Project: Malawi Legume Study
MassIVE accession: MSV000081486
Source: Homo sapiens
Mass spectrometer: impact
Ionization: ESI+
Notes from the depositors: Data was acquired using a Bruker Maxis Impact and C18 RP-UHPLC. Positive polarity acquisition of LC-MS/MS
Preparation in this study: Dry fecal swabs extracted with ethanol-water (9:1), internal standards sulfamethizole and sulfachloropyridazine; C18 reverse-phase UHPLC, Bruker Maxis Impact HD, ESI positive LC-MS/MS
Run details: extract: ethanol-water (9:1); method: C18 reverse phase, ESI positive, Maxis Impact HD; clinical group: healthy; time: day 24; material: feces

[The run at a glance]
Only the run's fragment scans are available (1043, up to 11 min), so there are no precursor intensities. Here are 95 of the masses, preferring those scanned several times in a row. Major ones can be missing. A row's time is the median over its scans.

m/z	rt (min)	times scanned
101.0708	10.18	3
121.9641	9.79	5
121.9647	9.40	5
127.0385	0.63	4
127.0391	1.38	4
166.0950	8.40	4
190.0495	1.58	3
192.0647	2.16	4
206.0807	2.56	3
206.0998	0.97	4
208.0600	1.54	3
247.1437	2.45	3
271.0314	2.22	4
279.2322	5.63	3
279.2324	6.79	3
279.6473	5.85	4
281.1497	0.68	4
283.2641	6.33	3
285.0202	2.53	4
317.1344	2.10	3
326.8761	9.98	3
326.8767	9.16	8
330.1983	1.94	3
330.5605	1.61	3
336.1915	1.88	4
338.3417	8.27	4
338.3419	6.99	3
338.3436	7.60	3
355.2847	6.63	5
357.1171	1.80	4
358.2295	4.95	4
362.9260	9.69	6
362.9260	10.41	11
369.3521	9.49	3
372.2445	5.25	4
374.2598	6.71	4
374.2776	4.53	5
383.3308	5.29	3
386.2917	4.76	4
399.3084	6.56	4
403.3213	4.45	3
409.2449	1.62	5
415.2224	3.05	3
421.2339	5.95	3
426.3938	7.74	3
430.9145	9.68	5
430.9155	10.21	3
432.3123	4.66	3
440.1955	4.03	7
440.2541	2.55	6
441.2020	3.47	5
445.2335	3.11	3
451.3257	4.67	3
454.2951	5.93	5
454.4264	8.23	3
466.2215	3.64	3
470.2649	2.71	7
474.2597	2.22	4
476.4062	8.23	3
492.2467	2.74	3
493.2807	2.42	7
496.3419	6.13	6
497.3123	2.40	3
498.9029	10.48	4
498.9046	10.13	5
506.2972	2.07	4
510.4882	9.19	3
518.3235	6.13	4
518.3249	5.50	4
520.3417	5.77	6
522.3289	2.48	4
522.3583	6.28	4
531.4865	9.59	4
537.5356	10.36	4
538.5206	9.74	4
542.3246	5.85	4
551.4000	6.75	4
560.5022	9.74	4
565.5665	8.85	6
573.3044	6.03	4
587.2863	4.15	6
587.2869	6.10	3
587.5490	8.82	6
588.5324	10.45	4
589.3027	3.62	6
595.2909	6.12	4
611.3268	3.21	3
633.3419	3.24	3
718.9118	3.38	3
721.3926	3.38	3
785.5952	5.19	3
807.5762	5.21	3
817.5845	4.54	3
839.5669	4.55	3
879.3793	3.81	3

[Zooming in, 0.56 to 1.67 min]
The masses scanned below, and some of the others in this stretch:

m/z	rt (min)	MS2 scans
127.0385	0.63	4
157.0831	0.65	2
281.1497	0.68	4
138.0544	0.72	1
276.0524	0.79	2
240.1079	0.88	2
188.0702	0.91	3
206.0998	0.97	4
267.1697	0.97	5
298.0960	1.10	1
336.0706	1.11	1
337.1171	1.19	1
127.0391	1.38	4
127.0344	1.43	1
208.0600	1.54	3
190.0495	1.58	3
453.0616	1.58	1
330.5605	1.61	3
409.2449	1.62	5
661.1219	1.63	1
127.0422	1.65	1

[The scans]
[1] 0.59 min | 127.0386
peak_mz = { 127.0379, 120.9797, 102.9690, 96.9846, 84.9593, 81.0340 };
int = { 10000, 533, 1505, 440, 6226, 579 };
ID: Ion formula probably C6H7O3+. This scan alone may not settle the call.

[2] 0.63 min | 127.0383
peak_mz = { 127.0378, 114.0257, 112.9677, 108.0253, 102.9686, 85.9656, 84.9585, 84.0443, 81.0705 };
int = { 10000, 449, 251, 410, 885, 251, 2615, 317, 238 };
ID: Ion formula probably C6H7O3+. This scan alone may not settle the call.

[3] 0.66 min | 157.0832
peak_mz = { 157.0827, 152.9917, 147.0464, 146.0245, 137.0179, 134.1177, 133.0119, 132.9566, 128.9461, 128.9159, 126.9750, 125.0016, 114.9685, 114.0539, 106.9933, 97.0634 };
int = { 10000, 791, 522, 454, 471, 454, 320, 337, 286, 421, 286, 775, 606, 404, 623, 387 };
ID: Ion formula probably C6H14NaO3+. The call may need more than this one scan.

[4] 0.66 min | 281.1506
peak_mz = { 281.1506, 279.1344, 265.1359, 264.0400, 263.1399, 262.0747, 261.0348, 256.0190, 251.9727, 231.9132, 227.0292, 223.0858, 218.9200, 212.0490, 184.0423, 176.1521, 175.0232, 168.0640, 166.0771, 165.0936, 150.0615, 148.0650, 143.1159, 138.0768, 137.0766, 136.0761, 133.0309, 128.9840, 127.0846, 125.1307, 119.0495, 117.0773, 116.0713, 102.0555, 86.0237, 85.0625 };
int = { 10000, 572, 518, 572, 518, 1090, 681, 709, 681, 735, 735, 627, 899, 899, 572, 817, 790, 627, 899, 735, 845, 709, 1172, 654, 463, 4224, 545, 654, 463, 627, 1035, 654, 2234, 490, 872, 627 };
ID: Composition C14H21N2O4+; not identified further. This scan alone may not settle the call.

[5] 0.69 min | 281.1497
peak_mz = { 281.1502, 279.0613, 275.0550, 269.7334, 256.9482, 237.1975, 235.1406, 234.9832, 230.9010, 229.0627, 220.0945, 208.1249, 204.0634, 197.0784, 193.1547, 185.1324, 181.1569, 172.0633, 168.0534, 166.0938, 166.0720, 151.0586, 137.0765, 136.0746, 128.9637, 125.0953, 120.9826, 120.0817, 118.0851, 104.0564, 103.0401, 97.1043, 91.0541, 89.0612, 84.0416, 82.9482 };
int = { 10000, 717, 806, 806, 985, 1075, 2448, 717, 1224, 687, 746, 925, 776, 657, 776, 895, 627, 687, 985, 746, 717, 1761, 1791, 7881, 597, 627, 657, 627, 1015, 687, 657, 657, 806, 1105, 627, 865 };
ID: C14H21N2O4+; most likely C14H20N2O4 as [M+H]+. No structure assigned.

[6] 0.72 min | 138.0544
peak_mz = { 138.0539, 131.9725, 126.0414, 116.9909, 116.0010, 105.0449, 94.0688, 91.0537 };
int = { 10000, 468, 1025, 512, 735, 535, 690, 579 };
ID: Ion formula probably C7H8NO2+.

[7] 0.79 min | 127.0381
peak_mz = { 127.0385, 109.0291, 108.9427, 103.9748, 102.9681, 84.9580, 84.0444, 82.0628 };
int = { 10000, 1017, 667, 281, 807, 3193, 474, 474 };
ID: Ion formula probably C6H7O3+.

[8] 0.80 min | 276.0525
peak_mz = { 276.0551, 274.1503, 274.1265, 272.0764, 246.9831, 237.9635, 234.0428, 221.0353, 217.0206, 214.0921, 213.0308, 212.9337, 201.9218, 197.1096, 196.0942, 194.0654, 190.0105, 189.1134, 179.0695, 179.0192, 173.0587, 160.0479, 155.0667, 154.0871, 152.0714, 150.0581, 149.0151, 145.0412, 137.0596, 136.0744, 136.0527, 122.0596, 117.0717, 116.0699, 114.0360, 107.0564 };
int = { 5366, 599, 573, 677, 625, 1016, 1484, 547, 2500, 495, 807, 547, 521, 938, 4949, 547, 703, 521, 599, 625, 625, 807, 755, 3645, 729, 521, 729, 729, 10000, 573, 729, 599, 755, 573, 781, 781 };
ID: Mass differences fit C2H2O to 234.0428, SO3 to 196.0942. Fragments with one fitting formula: 154.0871 C8H12NO2+, 152.0714 C8H10NO2+, 116.0699 C5H10NO2+.

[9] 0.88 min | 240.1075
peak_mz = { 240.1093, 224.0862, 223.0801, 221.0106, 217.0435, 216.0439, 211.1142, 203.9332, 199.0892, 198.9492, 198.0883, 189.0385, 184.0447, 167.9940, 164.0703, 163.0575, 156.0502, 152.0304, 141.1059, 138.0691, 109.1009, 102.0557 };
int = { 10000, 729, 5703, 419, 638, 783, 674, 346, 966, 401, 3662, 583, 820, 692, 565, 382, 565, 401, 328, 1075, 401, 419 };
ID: Mass differences fit NH3 to 223.0801, C4H8 to 184.0447. Fragments with one fitting formula: 102.0557 C4H8NO2+.

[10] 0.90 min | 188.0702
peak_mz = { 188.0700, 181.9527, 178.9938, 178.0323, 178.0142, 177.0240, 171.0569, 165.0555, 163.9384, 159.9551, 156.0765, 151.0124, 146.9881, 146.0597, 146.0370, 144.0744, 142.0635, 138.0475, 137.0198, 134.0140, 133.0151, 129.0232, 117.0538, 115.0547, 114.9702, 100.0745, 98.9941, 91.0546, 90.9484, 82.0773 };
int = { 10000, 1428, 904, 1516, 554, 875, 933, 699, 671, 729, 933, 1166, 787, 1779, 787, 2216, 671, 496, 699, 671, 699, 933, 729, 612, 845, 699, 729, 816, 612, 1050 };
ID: Ion formula probably C11H10NO2+.

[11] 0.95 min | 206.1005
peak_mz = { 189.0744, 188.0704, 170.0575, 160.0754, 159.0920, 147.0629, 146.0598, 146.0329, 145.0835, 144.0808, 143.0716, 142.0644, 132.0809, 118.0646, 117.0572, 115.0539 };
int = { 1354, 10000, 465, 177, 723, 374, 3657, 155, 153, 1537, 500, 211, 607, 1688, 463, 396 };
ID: Fragments with one fitting formula: 144.0808 C10H10N+, 132.0809 C9H10N+.

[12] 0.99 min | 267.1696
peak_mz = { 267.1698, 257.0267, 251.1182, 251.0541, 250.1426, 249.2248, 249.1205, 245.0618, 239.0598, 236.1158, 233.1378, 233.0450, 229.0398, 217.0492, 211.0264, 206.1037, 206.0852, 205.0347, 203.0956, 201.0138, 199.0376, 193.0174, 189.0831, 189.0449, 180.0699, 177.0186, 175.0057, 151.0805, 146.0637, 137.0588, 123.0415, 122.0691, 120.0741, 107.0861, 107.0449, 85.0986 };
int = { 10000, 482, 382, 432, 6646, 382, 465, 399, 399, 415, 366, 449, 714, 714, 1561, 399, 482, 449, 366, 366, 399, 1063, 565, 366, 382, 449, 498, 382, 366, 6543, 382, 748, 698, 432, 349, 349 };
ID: Ion formula probably C14H23N2O3+.
Peak formulas, by exact mass:
  m/z 267.1698 C14H23N2O3+ (precursor)
  m/z 250.1426 C14H20NO3+ (loss of NH3)
  m/z 137.0588 C8H9O2+
  m/z 107.0861 C8H11+
  m/z 107.0449 C2H7N2O3+
Possible structures for C14H22N2O3 [M+H]+ (probability):
  COc1cc(CCC(=O)NCCCCN)ccc1O, p=0.14
  something else, p=0.86

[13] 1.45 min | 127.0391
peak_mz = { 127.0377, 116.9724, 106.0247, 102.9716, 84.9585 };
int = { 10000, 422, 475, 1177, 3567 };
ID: Ion formula probably C6H7O3+.

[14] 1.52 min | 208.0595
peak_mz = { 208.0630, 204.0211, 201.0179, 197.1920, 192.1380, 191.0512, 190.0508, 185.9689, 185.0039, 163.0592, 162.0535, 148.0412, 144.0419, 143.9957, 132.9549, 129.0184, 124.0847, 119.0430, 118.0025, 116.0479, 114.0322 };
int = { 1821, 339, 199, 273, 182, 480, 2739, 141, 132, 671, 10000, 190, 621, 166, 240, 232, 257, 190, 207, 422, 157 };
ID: Composition C10H10NO4+; not identified further. This scan alone may not settle the call.

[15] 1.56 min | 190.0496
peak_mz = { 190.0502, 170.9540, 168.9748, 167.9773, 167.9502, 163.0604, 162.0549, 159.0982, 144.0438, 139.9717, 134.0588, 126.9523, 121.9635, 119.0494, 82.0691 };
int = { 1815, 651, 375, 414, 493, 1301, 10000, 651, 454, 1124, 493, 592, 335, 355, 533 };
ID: [M+H]+ of C10H7NO3; best candidate, uncertain: Kynurenic acid, O=C(O)c1cc(=O)c2ccccc2[nH]1. This scan alone may not settle the call.
Peak formulas, by exact mass:
  m/z 190.0502 C10H8NO3+ (precursor)
  m/z 162.0549 C9H8NO2+ (loss of CO)
  m/z 144.0438 C9H6NO+ (loss of CH2O2)
  m/z 134.0588 C8H8NO+ (loss of C2O2)
Possible structures for C10H7NO3 [M+H]+ (probability):
  Kynurenic acid, O=C(O)c1cc(=O)c2ccccc2[nH]1, p=0.51
  8-hydroxy-2-quinolinecarboxylic acid, O=C(O)c1ccc2cccc(O)c2n1, p=0.05
  something else, p=0.44

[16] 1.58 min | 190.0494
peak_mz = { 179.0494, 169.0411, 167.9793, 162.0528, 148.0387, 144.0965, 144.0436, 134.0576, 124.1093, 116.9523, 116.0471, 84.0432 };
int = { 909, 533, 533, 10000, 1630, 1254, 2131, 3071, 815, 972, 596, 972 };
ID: Composition C10H8NO3+; not identified further. This scan alone may not settle the call.

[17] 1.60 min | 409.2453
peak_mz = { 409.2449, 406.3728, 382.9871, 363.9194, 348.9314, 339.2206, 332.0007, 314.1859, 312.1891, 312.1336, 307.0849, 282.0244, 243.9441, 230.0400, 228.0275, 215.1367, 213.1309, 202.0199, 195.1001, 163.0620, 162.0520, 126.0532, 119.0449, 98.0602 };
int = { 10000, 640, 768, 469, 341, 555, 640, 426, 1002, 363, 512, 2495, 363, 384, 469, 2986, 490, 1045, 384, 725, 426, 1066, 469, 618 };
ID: Composition C20H33N4O5+; not identified further. This scan alone may not settle the call.

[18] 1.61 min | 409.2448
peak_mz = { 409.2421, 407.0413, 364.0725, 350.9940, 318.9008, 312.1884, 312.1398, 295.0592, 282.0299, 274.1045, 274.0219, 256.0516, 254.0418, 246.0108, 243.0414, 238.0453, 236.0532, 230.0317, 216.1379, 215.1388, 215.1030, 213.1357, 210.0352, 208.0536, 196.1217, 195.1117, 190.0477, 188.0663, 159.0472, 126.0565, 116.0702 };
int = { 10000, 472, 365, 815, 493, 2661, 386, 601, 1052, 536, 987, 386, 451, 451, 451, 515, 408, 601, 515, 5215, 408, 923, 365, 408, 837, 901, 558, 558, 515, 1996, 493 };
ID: Ion formula probably C20H33N4O5+.

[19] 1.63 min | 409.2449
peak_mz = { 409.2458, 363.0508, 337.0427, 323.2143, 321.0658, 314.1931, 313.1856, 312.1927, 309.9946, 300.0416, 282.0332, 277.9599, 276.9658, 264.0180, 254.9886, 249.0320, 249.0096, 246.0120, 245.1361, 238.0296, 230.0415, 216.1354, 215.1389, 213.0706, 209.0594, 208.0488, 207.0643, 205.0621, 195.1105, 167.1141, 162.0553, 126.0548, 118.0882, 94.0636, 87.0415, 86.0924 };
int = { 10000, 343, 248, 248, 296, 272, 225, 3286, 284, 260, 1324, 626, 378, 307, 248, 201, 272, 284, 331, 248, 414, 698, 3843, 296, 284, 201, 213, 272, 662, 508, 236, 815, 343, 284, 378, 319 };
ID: Ion formula probably C20H33N4O5+.
Peak formulas, by exact mass:
  m/z 409.2458 C20H33N4O5+ (precursor)
  m/z 313.1856 C14H25N4O4+ (loss of C6H8O)
  m/z 312.1927 C15H26N3O4+ (loss of C5H7NO)
  m/z 216.1354 C9H18N3O3+
  m/z 215.1389 C10H19N2O3+
  m/z 213.0706 C17H9+
  m/z 209.0594 C14H9O2+
  m/z 207.0643 C11H11O4+
  m/z 205.0621 C10H9N2O3+
  m/z 167.1141 C4H15N4O3+
  m/z 162.0553 C9H8NO2+
  m/z 126.0548 C6H8NO2+
Possible structures for C20H32N4O5 [M+H]+ (probability):
  CC(C)C(NC(=O)C1CCCN1C(=O)C1CCCN1C(=O)C1CCCN1)C(=O)O (in silico), p=0.11
  something else, p=0.89

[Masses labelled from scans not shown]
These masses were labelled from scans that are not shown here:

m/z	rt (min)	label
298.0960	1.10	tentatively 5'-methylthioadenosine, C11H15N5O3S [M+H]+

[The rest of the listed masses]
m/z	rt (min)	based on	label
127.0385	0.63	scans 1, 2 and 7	tentatively C6H7O3+
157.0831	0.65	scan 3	tentatively C6H14NaO3+
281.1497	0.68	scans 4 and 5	probably C14H20N2O4 [M+H]+
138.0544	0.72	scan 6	tentatively C7H8NO2+
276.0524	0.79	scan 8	not assigned
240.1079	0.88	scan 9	not assigned
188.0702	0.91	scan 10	tentatively C11H10NO2+
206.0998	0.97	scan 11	not assigned
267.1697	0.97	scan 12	tentatively C14H23N2O3+
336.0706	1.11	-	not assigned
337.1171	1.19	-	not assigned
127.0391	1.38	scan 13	tentatively C6H7O3+
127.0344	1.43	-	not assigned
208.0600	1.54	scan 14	probably C10H10NO4+
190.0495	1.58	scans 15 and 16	tentatively Kynurenic acid, C10H7NO3 [M+H]+
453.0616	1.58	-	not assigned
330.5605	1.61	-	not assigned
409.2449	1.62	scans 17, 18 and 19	probably C20H33N4O5+
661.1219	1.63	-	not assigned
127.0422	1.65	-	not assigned